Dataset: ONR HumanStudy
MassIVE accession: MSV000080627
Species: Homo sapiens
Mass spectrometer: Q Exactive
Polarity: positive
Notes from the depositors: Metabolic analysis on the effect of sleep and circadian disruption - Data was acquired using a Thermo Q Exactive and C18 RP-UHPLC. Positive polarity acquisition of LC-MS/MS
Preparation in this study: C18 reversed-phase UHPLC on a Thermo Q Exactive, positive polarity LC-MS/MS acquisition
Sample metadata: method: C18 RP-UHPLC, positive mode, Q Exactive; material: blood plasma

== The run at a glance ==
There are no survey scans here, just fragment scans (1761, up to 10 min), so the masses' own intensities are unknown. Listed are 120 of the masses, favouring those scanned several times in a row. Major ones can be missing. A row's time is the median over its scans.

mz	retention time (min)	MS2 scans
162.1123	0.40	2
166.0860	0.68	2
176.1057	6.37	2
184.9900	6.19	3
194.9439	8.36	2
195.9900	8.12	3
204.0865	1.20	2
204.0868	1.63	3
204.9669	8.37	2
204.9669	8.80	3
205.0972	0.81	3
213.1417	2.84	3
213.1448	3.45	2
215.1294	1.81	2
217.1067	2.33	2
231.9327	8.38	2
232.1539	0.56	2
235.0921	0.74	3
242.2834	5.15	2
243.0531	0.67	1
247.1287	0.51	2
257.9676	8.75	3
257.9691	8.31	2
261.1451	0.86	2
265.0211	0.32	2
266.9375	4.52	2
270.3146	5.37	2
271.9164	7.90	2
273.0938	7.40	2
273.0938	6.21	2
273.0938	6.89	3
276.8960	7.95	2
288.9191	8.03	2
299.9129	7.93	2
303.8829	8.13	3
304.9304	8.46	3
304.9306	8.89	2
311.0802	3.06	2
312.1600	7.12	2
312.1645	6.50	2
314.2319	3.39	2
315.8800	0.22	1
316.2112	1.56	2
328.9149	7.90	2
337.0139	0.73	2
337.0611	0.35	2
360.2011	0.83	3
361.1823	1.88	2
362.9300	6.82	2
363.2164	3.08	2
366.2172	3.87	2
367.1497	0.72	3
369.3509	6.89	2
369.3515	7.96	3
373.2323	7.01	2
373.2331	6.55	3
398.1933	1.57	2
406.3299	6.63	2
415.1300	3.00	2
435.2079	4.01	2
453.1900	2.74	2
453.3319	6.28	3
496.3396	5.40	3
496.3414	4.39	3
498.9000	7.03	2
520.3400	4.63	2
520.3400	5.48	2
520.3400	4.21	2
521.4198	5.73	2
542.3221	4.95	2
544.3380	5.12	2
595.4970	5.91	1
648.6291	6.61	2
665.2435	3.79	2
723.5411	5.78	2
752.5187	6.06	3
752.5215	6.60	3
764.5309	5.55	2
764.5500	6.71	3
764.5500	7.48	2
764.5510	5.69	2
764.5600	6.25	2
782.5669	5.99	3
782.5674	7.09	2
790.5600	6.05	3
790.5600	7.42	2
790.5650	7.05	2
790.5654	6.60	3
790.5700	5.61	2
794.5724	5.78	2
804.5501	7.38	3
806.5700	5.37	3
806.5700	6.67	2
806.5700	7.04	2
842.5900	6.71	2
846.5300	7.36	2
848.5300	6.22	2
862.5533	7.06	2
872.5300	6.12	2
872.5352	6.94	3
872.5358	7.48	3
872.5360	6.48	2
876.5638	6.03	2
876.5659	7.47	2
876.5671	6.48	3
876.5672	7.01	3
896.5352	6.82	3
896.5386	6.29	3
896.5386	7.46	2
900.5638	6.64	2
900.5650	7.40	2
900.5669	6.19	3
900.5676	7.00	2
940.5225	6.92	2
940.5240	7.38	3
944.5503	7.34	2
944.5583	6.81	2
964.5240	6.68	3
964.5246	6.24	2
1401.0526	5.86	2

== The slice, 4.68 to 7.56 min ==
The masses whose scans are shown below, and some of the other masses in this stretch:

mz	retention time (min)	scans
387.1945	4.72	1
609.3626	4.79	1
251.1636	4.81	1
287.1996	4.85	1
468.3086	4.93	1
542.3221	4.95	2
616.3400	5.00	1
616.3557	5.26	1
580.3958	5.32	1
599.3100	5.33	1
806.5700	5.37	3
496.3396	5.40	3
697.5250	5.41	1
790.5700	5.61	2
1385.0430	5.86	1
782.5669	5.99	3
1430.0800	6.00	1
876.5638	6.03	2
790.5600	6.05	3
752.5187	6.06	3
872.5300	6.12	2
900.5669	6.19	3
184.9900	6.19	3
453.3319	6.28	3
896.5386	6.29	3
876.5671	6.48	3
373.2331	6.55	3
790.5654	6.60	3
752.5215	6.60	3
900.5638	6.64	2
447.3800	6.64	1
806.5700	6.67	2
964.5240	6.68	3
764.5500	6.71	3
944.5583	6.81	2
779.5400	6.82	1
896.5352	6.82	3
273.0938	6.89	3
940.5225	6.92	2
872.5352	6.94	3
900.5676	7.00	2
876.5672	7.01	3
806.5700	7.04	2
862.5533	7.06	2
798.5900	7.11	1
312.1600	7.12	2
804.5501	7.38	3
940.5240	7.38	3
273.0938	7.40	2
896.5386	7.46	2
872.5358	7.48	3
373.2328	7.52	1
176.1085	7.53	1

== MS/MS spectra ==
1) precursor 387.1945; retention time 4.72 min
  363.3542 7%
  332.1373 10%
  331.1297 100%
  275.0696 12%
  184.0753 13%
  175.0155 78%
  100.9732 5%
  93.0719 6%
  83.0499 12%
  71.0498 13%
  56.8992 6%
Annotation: Best ion formula, uncertain: C19H32O6P+. (p = 0.66).
Peaks: 331.1297 C15H24O6P+ | 175.0155 C6H8O4P+ | 83.0499 C5H7O+ | 71.0498 C4H7O+
Ranked candidates for C19H31O6P [M+H]+: 0.18 CC(C)(C)c1ccc(OP2(=O)OCC(CO)(CO)CO2)c(C(C)(C)C)c1 (in silico) | 0.82 none of these

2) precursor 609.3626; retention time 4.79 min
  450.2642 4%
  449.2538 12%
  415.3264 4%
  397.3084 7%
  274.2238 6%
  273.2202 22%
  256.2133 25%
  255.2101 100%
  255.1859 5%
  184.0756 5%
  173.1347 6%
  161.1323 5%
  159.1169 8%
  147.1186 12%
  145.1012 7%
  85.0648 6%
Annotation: C33H53O10+; most likely C33H52O10 as [M+H]+. No structure assigned. (p = 0.97). Likely class: Steroids and steroid derivatives.
Peaks: 449.2538 C25H37O7+ | 397.3084 C27H41O2+ | 273.2202 C19H29O+ | 255.2101 C19H27+ | 161.1323 C12H17+ | 159.1169 C12H15+ | 145.1012 C11H13+ | 85.0648 C5H9O+

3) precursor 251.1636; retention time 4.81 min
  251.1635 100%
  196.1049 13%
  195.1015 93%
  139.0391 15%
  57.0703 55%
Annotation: Composition C15H23O3+; not identified further. (p = 1.00). Likely class: Benzene and substituted derivatives.
Peaks: 251.1635 precursor | 195.1015 C11H15O3+ | 139.0391 C7H7O3+ | 57.0703 C4H9+

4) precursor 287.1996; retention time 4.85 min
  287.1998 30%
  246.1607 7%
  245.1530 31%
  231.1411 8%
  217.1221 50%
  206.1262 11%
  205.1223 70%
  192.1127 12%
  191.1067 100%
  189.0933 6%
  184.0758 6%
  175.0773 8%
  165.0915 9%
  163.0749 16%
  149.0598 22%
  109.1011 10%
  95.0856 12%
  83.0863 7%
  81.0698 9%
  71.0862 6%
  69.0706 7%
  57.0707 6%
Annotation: Composition C19H27O2+; not identified further. (p = 0.99). Likely class: Prenol lipids.
Peaks: 287.1998 precursor | 245.1530 C16H21O2+ | 217.1221 C14H17O2+ | 205.1223 C13H17O2+ | 191.1067 C12H15O2+ | 165.0915 C10H13O2+ | 163.0749 C10H11O2+ | 149.0598 C9H9O2+ | 109.1011 C8H13+ | 95.0856 C7H11+ | 83.0863 C6H11+ | 81.0698 C6H9+ | 71.0862 C5H11+ | 69.0706 C5H9+ | 57.0707 C4H9+

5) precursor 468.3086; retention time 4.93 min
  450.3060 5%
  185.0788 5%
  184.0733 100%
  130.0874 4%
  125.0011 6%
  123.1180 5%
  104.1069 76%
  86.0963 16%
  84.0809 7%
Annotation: lysophosphatidylcholine; LPC 14:0; C22H46NO7P; [M+H]+.
Peaks: 184.0733 C5H15NO4P+ | 104.1069 C5H14NO+ | 86.0963 C5H12N+ | 84.0809 C5H10N+

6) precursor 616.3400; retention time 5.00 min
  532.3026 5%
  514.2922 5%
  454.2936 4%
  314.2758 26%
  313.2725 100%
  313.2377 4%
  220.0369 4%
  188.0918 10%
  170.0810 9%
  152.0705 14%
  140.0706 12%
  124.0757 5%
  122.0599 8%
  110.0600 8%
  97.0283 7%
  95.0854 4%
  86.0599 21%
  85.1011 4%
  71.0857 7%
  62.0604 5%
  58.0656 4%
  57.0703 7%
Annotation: C27H55NO12P+; most likely C27H54NO12P as [M+H]+. No structure assigned. (p = 0.97). Likely class: Glycerophospholipids.
Peaks: 532.3026 C26H47NO8P+ | 514.2922 C26H45NO7P+ | 454.2936 C21H45NO7P+ | 313.2725 C19H37O3+ | 313.2377 C18H33O4+ | 220.0369 C7H11NO5P+ | 188.0918 C8H14NO4+ | 170.0810 C8H12NO3+ | 152.0705 C8H10NO2+ | 140.0706 C7H10NO2+ | 124.0757 C7H10NO+ | 122.0599 C7H8NO+ | 110.0600 C6H8NO+ | 97.0283 C5H5O2+ | 95.0854 C7H11+ | 86.0599 C4H8NO+ | 85.1011 C6H13+ | 71.0857 C5H11+ | 62.0604 C2H8NO+ | 58.0656 C3H8N+ | 57.0703 C4H9+

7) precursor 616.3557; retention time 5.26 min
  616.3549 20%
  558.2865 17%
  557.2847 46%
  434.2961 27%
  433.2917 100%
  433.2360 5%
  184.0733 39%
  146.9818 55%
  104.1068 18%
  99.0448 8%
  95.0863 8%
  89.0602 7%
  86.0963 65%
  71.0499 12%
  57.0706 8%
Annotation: A weak lead: PC 21:1;O, C29H56NO9P, [M+Na]+. (p = 0.58).
Peaks: 616.3549 precursor | 557.2847 C26H47NaO9P+ | 433.2917 C24H42NaO5+ | 433.2360 C21H38O7P+ | 146.9818 C2H5NaO4P+ | 104.1068 C5H14NO+ | 99.0448 C5H7O2+ | 95.0863 C7H11+ | 89.0602 C4H9O2+ | 86.0963 C5H12N+ | 71.0499 C4H7O+ | 57.0706 C4H9+

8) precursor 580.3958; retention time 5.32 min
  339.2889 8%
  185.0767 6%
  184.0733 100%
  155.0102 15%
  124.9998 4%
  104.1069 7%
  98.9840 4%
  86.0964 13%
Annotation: Composition C29H59NO8P+; not identified further. (p = 1.00). Likely class: Glycerophospholipids.
Peaks: 339.2889 C21H39O3+ | 184.0733 C5H15NO4P+ | 155.0102 C3H8O5P+ | 124.9998 C2H6O4P+ | 104.1069 C5H14NO+ | 98.9840 H4O4P+ | 86.0964 C5H12N+

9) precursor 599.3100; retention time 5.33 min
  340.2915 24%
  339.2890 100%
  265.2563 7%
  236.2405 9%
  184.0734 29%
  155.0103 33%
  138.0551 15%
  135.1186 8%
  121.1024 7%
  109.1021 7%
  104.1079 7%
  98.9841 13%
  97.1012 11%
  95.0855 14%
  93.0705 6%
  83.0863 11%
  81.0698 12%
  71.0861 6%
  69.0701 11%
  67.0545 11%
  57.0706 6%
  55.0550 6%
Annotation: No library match. No confident formula. By mass alone: 138.0551 C7H8NO2+, 109.1021 C8H13+, 104.1079 C5H14NO+, 97.1012 C7H13+, 95.0855 C7H11+, 93.0705 C7H9+, 83.0863 C6H11+, 81.0698 C6H9+, 71.0861 C5H11+, 69.0701 C5H9+, 67.0545 C5H7+, 57.0706 C4H9+, 55.0550 C4H7+.

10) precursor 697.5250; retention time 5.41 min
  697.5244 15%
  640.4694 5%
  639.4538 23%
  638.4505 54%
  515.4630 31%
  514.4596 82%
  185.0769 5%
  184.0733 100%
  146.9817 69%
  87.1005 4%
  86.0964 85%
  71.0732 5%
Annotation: Composition C37H75N2NaO6P+; not identified further. (p = 0.93).
Peaks: 697.5244 precursor | 640.4694 C34H68NNaO6P+ | 638.4505 C34H66NNaO6P+ | 146.9817 C2H5NaO4P+ | 86.0964 C5H12N+

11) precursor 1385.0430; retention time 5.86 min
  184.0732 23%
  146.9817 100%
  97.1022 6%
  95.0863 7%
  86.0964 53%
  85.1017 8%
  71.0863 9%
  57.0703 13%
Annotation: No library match. No confident formula. By mass alone: 95.0863 C7H11+, 86.0964 C5H12N+, 85.1017 C6H13+, 71.0863 C5H11+, 57.0703 C4H9+.

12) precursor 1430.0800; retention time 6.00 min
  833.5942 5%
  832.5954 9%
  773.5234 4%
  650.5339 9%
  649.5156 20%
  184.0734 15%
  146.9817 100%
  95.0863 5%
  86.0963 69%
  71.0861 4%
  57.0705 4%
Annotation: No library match. No confident formula. By mass alone: 95.0863 C7H11+, 86.0963 C5H12N+.

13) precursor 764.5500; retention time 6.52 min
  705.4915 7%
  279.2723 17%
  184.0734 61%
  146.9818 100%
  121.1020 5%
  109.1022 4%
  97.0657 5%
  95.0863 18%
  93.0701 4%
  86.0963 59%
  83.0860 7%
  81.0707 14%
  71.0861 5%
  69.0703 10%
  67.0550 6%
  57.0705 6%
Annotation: A weak lead: PC O-34:3, C42H80NO7P, [M+Na]+. (p = 0.85).
Peaks: 146.9818 C2H5NaO4P+ | 121.1020 C9H13+ | 97.0657 C6H9O+ | 95.0863 C7H11+ | 93.0701 C7H9+ | 86.0963 C5H12N+ | 83.0860 C6H11+ | 81.0707 C6H9+ | 71.0861 C5H11+ | 69.0703 C5H9+ | 67.0550 C5H7+ | 57.0705 C4H9+

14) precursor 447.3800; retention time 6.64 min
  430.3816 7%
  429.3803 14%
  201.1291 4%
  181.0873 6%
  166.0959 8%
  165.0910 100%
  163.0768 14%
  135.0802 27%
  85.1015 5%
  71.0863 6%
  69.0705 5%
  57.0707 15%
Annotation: C29H51O3+; most likely C29H50O3 as [M+H]+. No structure assigned. (p = 0.83). Likely class: Prenol lipids.
Peaks: 165.0910 C10H13O2+ | 135.0802 C9H11O+ | 85.1015 C6H13+ | 71.0863 C5H11+ | 69.0705 C5H9+ | 57.0707 C4H9+
Ranked candidates for C29H50O3 [M+H]+: 0.50 Tocopherylquinone, CC1=C(C)C(=O)C(CCC(C)(O)CCCC(C)CCCC(C)CCCC(C)C)=C(C)C1=O | 0.06 CC1=C(C)C(=O)C2(CCC(C)CCCC(C)CCCC(C)CCCC(C)C)OC2(C)C1=O | 0.06 CC1=C(C)C2=C(CCC(C)(CCCC(C)CCCC(C)CCCC(C)C)O2)C(C)(O)C1=O | 0.05 Cc1c(O)c(C)c2c(c1CO)OC(C)(CCCC(C)CCCC(C)CCCC(C)C)CC2 | 0.04 CC1=C(C)C(C)(O)C(=O)C2=C1OC(C)(CCCC(C)CCCC(C)CCCC(C)C)CC2 | 0.29 none of these

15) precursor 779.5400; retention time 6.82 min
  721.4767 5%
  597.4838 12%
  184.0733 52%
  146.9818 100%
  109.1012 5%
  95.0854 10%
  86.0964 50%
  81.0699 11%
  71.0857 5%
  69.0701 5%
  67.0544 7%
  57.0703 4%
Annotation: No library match. No confident formula. By mass alone: 95.0854 C7H11+, 86.0964 C5H12N+, 81.0699 C6H9+, 71.0857 C5H11+, 67.0544 C5H7+.

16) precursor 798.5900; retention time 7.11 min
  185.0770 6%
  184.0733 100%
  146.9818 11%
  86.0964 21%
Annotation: Best ion formula, uncertain: C45H83NO8P+.

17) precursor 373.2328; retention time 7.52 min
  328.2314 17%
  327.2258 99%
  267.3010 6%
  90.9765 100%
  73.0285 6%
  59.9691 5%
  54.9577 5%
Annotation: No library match. No confident formula. Precursor loses CH2O2 to 327.2258. By mass alone: 73.0285 C3H5O2+.

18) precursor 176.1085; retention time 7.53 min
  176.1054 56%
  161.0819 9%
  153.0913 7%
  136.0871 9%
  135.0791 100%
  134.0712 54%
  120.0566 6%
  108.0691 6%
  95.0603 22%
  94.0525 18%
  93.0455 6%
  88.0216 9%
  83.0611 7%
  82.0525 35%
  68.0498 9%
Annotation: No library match. No confident formula. By mass alone: 68.0498 C4H6N+.

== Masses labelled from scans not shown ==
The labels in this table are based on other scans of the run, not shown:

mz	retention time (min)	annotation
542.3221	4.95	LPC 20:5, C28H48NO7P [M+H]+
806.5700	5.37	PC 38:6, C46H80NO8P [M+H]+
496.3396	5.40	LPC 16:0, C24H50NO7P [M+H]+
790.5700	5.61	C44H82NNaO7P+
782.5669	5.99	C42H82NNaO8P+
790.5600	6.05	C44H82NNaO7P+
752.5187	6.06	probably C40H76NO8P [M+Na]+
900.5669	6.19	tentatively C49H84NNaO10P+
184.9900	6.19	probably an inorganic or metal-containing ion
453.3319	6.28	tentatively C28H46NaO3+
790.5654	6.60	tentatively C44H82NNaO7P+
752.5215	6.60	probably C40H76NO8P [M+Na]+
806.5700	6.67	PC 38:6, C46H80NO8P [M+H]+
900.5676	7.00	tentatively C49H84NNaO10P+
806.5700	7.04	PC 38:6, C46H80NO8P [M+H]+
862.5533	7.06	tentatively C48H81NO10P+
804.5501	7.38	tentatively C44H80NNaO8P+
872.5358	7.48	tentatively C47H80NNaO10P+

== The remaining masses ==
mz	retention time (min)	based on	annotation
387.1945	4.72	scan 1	tentatively C19H32O6P+
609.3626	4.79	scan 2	probably C33H52O10 [M+H]+
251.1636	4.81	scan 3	C15H23O3+
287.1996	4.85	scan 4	C19H27O2+
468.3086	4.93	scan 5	LPC 14:0, C22H46NO7P [M+H]+
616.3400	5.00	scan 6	probably C27H54NO12P [M+H]+
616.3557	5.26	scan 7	tentatively PC 21:1;O, C29H56NO9P [M+Na]+
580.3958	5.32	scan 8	C29H59NO8P+
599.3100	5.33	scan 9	unassigned
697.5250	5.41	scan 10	C37H75N2NaO6P+
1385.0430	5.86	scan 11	unassigned
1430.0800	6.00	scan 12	unassigned
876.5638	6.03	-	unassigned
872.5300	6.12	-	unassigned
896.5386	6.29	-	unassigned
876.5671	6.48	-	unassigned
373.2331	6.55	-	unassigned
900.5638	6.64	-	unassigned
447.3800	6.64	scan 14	probably C29H50O3 [M+H]+
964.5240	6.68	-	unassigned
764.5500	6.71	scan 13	tentatively PC O-34:3, C42H80NO7P [M+Na]+
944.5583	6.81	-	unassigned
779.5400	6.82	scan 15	unassigned
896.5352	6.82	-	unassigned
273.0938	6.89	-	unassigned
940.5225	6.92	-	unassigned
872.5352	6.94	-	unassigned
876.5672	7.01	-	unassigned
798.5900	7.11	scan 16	perhaps an isotope peak of C45H83NO8P+
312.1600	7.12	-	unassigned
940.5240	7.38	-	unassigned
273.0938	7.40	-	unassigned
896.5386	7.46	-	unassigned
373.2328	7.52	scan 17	unassigned
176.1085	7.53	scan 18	unassigned